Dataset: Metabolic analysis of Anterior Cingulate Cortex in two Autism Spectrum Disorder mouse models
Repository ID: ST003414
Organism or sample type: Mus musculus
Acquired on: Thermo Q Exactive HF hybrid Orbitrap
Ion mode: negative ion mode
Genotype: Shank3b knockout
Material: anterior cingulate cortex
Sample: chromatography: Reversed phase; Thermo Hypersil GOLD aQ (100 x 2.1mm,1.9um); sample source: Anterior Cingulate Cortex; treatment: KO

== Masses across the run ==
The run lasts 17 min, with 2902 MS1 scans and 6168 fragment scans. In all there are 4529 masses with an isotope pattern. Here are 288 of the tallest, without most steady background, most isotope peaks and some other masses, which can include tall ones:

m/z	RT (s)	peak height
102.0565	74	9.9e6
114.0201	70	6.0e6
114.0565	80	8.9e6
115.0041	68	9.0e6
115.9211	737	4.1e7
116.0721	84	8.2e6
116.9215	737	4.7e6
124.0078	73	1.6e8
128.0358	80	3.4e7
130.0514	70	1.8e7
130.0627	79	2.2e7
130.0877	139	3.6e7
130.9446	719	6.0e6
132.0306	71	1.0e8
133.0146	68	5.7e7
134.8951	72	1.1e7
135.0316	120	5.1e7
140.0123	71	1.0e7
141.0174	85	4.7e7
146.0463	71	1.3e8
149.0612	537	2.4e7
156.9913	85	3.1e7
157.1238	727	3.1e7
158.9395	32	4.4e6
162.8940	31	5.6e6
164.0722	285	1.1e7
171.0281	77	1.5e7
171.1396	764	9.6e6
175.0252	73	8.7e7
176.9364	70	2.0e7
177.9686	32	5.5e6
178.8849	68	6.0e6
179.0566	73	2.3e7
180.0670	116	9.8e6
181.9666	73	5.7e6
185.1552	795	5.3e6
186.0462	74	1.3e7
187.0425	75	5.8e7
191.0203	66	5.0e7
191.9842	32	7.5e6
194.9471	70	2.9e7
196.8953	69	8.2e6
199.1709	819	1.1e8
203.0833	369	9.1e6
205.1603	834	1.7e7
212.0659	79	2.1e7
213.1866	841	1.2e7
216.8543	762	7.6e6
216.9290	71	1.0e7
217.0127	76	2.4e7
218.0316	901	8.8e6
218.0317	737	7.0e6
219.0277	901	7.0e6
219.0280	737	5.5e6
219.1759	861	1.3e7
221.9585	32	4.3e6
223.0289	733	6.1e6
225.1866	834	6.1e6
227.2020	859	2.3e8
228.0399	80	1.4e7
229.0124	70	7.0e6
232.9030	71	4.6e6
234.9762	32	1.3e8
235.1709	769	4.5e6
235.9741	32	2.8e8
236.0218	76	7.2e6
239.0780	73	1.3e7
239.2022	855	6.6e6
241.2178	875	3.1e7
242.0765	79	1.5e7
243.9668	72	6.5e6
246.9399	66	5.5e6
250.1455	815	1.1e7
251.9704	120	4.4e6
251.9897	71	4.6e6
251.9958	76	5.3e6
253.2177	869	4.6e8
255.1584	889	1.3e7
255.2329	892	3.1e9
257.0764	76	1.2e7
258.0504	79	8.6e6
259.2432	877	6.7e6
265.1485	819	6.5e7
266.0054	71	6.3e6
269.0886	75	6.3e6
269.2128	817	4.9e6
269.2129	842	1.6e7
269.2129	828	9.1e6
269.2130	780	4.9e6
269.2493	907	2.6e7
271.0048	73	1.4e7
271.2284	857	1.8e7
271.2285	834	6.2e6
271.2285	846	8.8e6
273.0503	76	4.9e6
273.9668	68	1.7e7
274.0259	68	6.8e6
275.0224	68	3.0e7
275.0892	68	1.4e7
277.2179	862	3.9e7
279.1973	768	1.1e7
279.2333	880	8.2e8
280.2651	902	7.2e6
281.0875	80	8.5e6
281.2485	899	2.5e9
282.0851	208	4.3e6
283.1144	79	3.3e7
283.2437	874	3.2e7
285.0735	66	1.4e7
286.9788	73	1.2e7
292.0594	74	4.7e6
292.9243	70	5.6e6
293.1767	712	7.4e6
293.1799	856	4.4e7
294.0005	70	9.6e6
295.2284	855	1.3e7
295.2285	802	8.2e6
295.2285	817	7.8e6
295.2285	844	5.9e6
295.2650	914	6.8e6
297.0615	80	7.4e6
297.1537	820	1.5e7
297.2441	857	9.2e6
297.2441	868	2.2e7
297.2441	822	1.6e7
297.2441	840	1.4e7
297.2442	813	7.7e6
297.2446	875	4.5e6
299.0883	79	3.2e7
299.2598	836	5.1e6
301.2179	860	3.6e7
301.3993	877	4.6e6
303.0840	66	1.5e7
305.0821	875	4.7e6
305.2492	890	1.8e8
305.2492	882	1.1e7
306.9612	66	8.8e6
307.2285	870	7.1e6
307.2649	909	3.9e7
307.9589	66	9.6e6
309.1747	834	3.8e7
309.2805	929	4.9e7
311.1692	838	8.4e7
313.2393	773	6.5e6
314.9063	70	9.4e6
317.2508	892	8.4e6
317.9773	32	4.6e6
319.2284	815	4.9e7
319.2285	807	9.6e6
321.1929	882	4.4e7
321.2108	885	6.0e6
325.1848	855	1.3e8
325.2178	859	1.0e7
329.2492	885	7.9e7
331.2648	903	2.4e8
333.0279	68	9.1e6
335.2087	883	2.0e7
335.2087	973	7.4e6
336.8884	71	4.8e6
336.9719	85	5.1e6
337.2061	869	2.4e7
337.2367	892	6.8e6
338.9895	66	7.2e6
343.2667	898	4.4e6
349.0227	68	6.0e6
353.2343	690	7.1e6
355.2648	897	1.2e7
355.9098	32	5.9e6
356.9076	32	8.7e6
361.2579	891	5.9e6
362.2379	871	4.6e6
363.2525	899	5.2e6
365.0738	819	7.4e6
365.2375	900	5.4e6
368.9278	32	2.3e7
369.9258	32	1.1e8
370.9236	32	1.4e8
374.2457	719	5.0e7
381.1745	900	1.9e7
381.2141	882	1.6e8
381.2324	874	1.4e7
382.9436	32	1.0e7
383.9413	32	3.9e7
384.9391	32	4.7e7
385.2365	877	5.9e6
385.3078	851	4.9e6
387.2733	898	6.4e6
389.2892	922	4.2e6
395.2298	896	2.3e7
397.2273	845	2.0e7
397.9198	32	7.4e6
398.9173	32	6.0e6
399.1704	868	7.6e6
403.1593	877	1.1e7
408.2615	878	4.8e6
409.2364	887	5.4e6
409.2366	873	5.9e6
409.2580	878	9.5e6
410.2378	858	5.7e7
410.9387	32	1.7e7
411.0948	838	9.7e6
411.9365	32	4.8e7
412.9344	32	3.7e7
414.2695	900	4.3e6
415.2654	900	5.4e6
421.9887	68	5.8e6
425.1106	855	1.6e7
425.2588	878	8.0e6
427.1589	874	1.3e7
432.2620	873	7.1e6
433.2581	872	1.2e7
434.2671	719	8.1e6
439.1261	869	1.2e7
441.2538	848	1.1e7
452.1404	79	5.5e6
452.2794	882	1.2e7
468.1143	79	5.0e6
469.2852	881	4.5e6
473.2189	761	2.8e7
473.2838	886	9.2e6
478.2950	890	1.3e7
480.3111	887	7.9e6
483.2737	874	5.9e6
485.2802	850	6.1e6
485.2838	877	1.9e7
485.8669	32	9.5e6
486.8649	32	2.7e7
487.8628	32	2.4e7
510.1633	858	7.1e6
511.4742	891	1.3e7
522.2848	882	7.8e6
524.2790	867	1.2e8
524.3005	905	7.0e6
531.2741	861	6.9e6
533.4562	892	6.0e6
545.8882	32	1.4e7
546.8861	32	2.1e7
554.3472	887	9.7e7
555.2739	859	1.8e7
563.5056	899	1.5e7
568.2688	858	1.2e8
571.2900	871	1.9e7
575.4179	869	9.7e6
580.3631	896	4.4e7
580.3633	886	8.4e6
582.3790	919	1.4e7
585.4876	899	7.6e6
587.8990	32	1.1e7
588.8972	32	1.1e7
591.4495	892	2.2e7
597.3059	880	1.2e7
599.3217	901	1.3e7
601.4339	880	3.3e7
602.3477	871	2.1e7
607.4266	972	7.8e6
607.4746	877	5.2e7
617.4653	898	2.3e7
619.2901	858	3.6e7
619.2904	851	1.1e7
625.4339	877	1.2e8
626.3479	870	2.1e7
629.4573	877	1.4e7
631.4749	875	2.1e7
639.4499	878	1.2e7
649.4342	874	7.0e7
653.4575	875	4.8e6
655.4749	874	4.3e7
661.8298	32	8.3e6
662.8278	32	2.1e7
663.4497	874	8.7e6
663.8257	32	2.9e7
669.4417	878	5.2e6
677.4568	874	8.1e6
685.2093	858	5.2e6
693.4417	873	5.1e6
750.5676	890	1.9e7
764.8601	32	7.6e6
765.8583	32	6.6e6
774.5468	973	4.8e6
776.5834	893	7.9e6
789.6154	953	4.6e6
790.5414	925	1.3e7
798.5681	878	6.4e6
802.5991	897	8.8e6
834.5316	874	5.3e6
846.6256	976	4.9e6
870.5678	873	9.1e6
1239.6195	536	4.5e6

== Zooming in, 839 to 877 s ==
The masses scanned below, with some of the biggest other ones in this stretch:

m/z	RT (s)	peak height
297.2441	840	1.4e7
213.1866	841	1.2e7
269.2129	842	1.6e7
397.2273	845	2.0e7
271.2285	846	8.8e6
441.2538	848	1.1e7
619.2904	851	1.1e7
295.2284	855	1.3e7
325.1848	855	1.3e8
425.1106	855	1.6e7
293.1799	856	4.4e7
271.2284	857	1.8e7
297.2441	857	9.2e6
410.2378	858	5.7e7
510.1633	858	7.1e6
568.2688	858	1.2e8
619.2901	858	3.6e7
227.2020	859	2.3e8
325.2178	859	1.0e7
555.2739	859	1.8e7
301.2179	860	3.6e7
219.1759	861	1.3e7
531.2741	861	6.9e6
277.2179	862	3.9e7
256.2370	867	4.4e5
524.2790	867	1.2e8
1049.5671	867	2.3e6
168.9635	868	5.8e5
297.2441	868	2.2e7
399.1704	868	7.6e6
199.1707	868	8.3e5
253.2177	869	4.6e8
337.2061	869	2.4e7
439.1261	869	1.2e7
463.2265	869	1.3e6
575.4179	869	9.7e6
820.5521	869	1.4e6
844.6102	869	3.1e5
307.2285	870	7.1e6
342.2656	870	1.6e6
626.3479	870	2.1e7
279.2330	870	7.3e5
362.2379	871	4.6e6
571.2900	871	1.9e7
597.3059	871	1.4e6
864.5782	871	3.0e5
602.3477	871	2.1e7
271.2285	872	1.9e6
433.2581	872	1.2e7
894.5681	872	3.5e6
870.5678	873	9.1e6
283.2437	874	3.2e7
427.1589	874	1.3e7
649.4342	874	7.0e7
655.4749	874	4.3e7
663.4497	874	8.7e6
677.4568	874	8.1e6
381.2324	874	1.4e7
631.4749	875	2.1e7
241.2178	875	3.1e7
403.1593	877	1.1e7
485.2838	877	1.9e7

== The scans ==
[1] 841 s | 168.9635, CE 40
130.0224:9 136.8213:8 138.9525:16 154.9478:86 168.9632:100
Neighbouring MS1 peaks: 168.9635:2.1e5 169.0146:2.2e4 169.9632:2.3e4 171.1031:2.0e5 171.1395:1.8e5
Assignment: Likely inorganic or metal-containing ion. Estimated probability 0.65.

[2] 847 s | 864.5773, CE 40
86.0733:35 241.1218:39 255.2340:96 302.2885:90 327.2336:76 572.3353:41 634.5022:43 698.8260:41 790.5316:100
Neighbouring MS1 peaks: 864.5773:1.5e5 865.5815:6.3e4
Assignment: Ion formula C48H83NO10P-; adduct and structure open. Estimated probability 0.94. Likely class: Glycerophospholipids.
Peak formulas, by exact mass:
- 241.1218 = C9H22O5P-
- 255.2340 = C16H31O2-
- 327.2336 = C22H31O2-
- 572.3353 = C29H51NO8P-
- 634.5022 = C45H64NO-

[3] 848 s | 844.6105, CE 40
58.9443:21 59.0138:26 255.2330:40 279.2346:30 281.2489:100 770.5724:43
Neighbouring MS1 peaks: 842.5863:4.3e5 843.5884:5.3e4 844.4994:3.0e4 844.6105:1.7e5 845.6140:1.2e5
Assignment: The fragments point to phosphatidylcholine: PC 18:1_18:1, C44H84NO8P, [M+CH3COO]-. Chain lengths come from the fragments; sn-positions and double-bond positions are open.
Peak formulas, by exact mass:
- 59.0138 = C2H3O2-
- 255.2330 = C16H31O2-
- 279.2346 = C18H31O2-
- 281.2489 = C18H33O2-
- 770.5724 = C43H81NO8P-

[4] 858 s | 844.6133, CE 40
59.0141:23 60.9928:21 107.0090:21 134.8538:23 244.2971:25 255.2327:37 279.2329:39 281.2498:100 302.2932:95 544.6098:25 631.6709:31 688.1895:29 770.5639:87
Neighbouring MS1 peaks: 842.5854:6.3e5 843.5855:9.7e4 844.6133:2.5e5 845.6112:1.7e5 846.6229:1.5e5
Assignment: Ion formula C46H87NO10P-; adduct and structure open. This scan alone may not settle the call.

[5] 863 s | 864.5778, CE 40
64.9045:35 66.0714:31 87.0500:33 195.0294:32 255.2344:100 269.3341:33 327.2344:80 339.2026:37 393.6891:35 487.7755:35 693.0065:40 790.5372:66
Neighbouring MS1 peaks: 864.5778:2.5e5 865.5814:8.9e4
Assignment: Lipid: PC 16:0_22:6 (C46H80NO8P, [M+CH3COO]-).
Peak formulas, by exact mass:
- 255.2344 = C16H31O2-
- 327.2344 = C22H31O2-

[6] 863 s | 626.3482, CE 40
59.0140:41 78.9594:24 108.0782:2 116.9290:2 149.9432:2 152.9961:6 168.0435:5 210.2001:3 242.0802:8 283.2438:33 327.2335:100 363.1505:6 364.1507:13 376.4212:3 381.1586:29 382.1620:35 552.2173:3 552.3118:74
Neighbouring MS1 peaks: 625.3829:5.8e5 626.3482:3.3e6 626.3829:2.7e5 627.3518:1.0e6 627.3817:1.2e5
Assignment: Tentatively the lipid LPC 22:6 (C30H50NO7P, [M+CH3COO]-). Estimated probability 0.62.
Peak formulas, by exact mass:
- 59.0140 = C2H3O2-
- 78.9594 = O3P-
- 152.9961 = C3H6O5P-
- 168.0435 = C4H11NO4P-
- 242.0802 = C7H17NO6P-
- 283.2438 = C21H31-
- 327.2335 = C22H31O2-
- 552.3118 = C29H47NO7P-

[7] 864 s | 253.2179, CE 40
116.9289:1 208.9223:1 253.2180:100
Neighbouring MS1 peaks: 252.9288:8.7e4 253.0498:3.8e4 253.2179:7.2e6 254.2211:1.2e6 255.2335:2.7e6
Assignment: Ion formula probably C16H29O2-.

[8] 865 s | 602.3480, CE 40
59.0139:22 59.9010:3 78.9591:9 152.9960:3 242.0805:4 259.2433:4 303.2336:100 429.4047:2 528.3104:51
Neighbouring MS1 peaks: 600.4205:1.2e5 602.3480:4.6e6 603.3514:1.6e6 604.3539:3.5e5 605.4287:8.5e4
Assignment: Ion formula probably C30H53NO9P-. Estimated probability 0.82. Likely class: Glycerophospholipids.
Peak formulas, by exact mass:
- 59.0139 = C2H3O2-
- 78.9591 = O3P-
- 242.0805 = C7H17NO6P-
- 259.2433 = C19H31-
- 303.2336 = C20H31O2-
- 528.3104 = C27H47NO7P-

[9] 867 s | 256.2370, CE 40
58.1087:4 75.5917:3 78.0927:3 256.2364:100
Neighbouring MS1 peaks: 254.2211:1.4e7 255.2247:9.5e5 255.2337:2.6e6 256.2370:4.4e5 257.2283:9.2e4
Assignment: Ion formula probably C16H31O2-. What was isolated is the M+1 isotope of that ion.

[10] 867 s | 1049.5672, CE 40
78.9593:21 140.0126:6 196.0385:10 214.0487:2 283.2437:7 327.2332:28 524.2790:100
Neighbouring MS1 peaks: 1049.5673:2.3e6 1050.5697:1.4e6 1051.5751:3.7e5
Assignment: Ion formula probably C54H87N2O14P2-. Much of the strong signal is not assigned to this ion.

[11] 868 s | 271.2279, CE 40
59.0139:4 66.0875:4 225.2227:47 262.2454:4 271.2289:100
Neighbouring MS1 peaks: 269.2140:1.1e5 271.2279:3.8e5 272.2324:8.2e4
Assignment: Ion formula C16H31O3-; adduct and structure open. Estimated probability 0.92. Likely class: Fatty Acyls.
Peak formulas, by exact mass:
- 59.0139 = C2H3O2-
- 225.2227 = C15H29O-
- 271.2289 = C16H31O3- (precursor)

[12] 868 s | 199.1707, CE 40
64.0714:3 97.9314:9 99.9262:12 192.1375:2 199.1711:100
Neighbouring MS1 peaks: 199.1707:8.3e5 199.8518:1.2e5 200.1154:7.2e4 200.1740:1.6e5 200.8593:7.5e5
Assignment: Ion formula C12H23O2-; adduct and structure open.

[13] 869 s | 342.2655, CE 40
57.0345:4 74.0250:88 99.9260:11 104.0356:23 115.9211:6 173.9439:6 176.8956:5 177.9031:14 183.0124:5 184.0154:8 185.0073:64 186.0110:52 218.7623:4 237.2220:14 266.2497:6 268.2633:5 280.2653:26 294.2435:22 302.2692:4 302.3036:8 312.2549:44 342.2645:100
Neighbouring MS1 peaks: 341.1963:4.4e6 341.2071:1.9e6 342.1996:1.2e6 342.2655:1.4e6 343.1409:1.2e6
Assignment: [M-H]- of C19H37NO4; probably Ser-C16:0, CCCCCCCCCCCCCCCC(=O)NC(CO)C(=O)O or a near isomer. Estimated probability 0.73. Likely class: Carboxylic acids and derivatives.
Peak formulas, by exact mass:
- 57.0345 = C3H5O-
- 74.0250 = C2H4NO2-
- 104.0356 = C3H6NO3-
- 266.2497 = C17H32NO-
- 280.2653 = C18H34NO-
- 312.2549 = C18H34NO3-
- 342.2645 = C19H36NO4- (precursor)

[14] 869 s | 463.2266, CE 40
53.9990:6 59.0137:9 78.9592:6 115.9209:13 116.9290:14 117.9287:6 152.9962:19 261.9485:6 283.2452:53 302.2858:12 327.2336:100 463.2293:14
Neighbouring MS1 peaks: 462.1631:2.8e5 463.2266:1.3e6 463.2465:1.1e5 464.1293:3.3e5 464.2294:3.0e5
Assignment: Likely formula C25H37O6P ([M-H]-, ion C25H36O6P-). Estimated probability 0.72.
Peak formulas, by exact mass:
- 59.0137 = C2H3O2-
- 78.9592 = O3P-
- 152.9962 = C3H6O5P-
- 327.2336 = C22H31O2-
- 463.2293 = C25H36O6P- (precursor)
Candidates for C25H37O6P [M-H]-, with the chance of each:
- 43% CCC=CCC=CCC=CCC=CCC=CCC=CCCC(=O)OCC1COP(=O)(O)O1
- 57% something else

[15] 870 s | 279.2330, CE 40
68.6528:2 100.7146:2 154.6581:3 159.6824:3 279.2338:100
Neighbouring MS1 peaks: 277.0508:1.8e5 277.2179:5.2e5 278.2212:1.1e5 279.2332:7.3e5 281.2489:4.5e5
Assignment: Ion formula probably C18H31O2-. This scan alone may not settle the call.

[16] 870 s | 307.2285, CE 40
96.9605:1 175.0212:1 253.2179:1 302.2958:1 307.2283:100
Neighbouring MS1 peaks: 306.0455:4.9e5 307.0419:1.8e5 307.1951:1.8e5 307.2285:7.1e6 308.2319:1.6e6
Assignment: Ion formula probably C19H31O3-. This ion alone may not settle the call.

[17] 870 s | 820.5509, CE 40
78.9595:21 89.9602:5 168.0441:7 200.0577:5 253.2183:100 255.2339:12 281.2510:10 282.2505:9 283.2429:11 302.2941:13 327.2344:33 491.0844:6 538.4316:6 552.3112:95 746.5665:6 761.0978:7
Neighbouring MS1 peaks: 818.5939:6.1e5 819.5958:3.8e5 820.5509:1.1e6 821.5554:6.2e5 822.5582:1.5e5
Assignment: Probably PC 38:6;O, C46H80NO9P, as [M-H]-. Estimated probability 0.78.
Peak formulas, by exact mass:
- 78.9595 = O3P-
- 168.0441 = C4H11NO4P-
- 200.0577 = C8H10NO5-
- 253.2183 = C16H29O2-
- 255.2339 = C16H31O2-
- 283.2429 = C21H31-
- 327.2344 = C22H31O2-
- 552.3112 = C29H47NO7P-

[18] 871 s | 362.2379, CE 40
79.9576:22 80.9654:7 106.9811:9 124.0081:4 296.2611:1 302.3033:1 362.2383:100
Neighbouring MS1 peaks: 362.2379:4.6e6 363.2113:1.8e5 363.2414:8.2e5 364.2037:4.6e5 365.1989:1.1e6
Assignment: [M-H]- of C18H37NO4S; probably Tau-C16:0, CCCCCCCCCCCCCCCC(=O)NCCS(=O)(=O)O or a near isomer. Estimated probability 0.81. Likely class: Fatty Acyls.
Peak formulas, by exact mass:
- 80.9654 = HO3S-
- 106.9811 = C2H3O3S-
- 124.0081 = C2H6NO3S-
- 296.2611 = C18H34NO2-
- 362.2383 = C18H36NO4S- (precursor)

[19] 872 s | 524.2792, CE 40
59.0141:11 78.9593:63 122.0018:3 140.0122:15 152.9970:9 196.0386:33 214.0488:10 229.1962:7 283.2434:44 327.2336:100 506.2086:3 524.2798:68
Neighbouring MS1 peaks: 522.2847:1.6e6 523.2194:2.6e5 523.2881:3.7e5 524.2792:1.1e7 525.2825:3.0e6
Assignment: lysophosphatidylethanolamine; LPE 22:6; C27H44NO7P; [M-H]-. The chain is known only by its carbons and double bonds.
Peak formulas, by exact mass:
- 59.0141 = C2H3O2-
- 78.9593 = O3P-
- 140.0122 = C2H7NO4P-
- 152.9970 = C3H6O5P-
- 196.0386 = C5H11NO5P-
- 214.0488 = C5H13NO6P-
- 229.1962 = C17H25-
- 283.2434 = C21H31-
- 327.2336 = C22H31O2-
- 524.2798 = C27H43NO7P- (precursor)

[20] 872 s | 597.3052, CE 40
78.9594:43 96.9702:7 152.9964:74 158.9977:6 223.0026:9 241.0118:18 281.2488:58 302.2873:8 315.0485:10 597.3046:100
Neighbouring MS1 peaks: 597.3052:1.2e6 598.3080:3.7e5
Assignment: Lipid: LPI 18:1 (C27H51O12P, [M-H]-).
Peak formulas, by exact mass:
- 78.9594 = O3P-
- 96.9702 = H2O4P-
- 152.9964 = C3H6O5P-
- 223.0026 = C6H8O7P-
- 241.0118 = C6H10O8P-
- 281.2488 = C18H33O2-
- 315.0485 = C9H16O10P-
- 597.3046 = C27H50O12P- (precursor)

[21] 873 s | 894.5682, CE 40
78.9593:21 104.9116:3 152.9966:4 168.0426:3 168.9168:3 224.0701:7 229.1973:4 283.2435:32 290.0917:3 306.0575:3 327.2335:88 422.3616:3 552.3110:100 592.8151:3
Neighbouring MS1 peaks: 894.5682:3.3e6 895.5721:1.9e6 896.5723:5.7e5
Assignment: Ion formula probably C52H81NO9P-.
Peak formulas, by exact mass:
- 78.9593 = O3P-
- 224.0701 = C7H15NO5P-
- 229.1973 = C17H25-
- 283.2435 = C21H31-
- 327.2335 = C22H31O2-
- 552.3110 = C29H47NO7P-

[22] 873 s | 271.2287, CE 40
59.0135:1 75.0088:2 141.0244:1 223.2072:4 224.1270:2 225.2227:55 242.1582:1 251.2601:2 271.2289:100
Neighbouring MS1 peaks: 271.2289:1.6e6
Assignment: Ion formula C16H31O3-; adduct and structure open. Estimated probability 1.00. Likely class: Fatty Acyls.
Peak formulas, by exact mass:
- 75.0088 = C2H3O3-
- 223.2072 = C15H27O-
- 225.2227 = C15H29O-
- 271.2289 = C16H31O3- (precursor)

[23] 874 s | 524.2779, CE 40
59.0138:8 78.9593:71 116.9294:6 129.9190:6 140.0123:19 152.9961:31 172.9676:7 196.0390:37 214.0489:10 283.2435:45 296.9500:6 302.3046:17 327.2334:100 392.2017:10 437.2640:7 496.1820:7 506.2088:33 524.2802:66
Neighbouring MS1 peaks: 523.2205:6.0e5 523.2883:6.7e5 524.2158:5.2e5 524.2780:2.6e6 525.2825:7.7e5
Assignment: lysophosphatidylethanolamine; LPE 22:6; C27H44NO7P; [M-H]-.
Peak formulas, by exact mass:
- 59.0138 = C2H3O2-
- 78.9593 = O3P-
- 140.0123 = C2H7NO4P-
- 152.9961 = C3H6O5P-
- 196.0390 = C5H11NO5P-
- 214.0489 = C5H13NO6P-
- 283.2435 = C21H31-
- 327.2334 = C22H31O2-
- 392.2017 = C21H31NO4P-
- 524.2802 = C27H43NO7P- (precursor)

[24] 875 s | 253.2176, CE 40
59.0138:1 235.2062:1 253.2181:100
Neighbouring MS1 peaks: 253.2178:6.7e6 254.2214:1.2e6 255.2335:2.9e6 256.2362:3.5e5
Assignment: Ion formula C16H29O2-; adduct and structure open. This ion alone may not settle the call. Estimated probability 0.98.
Peak formulas, by exact mass:
- 59.0138 = C2H3O2-
- 253.2181 = C16H29O2- (precursor)

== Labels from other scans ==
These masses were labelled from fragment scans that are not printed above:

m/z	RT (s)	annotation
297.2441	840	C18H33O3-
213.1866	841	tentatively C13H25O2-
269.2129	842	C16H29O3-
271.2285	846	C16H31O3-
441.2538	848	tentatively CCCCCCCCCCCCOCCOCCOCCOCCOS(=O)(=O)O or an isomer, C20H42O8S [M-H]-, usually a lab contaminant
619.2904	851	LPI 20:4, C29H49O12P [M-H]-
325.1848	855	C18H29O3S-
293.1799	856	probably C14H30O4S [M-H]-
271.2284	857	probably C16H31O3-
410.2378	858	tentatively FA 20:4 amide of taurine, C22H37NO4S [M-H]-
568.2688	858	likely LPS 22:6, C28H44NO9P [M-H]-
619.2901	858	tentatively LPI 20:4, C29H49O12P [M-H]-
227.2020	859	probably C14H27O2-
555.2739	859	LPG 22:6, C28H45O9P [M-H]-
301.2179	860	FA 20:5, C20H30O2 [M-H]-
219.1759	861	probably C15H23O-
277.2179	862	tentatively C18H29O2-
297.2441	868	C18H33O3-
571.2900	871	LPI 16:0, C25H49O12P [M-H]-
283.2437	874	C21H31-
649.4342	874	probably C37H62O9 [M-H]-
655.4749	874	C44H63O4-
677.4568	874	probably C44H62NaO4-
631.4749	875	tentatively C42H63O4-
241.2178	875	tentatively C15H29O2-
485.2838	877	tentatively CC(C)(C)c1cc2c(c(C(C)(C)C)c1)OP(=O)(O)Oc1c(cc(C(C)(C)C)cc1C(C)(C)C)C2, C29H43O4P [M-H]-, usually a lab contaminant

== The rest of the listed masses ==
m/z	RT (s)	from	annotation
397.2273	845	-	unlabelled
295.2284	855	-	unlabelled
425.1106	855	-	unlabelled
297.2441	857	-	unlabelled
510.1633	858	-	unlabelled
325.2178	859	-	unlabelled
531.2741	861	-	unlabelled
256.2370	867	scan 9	perhaps an isotope peak of C16H31O2-
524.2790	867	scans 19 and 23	LPE 22:6, C27H44NO7P [M-H]-
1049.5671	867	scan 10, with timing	probably [2M-H]- of the molecule that gives 524.2790 (LPE 22:6)
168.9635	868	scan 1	probably an inorganic or metal-containing ion
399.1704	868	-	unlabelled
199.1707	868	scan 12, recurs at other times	probably C12H23O2- (perhaps background, or a peak's tail)
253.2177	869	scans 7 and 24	tentatively C16H29O2-
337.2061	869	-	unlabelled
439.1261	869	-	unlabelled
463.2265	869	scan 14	probably C25H37O6P [M-H]-
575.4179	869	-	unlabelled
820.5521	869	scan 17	likely PC 38:6;O, C46H80NO9P [M-H]-
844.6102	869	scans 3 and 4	PC 18:1_18:1, C44H84NO8P [M+CH3COO]-
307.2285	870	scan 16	tentatively C19H31O3-
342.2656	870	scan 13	likely Ser-C16:0 or an isomer, C19H37NO4 [M-H]-
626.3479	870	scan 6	tentatively LPC 22:6, C30H50NO7P [M+CH3COO]-
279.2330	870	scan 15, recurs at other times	tentatively C18H31O2- (perhaps background, or a peak's tail)
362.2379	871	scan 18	likely Tau-C16:0 or an isomer, C18H37NO4S [M-H]-
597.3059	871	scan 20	LPI 18:1, C27H51O12P [M-H]-
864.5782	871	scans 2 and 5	PC 16:0_22:6, C46H80NO8P [M+CH3COO]-
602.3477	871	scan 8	tentatively C30H53NO9P-
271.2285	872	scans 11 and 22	C16H31O3-
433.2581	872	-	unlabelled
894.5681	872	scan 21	tentatively C52H81NO9P-
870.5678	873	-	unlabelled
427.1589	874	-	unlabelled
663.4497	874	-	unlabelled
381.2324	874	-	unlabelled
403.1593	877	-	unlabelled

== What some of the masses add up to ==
- At 867 s, 2 masses probably come from one molecule, LPE 22:6 (C27H44NO7P): 524.2790 [M-H]- and 1049.5671 [2M-H]-.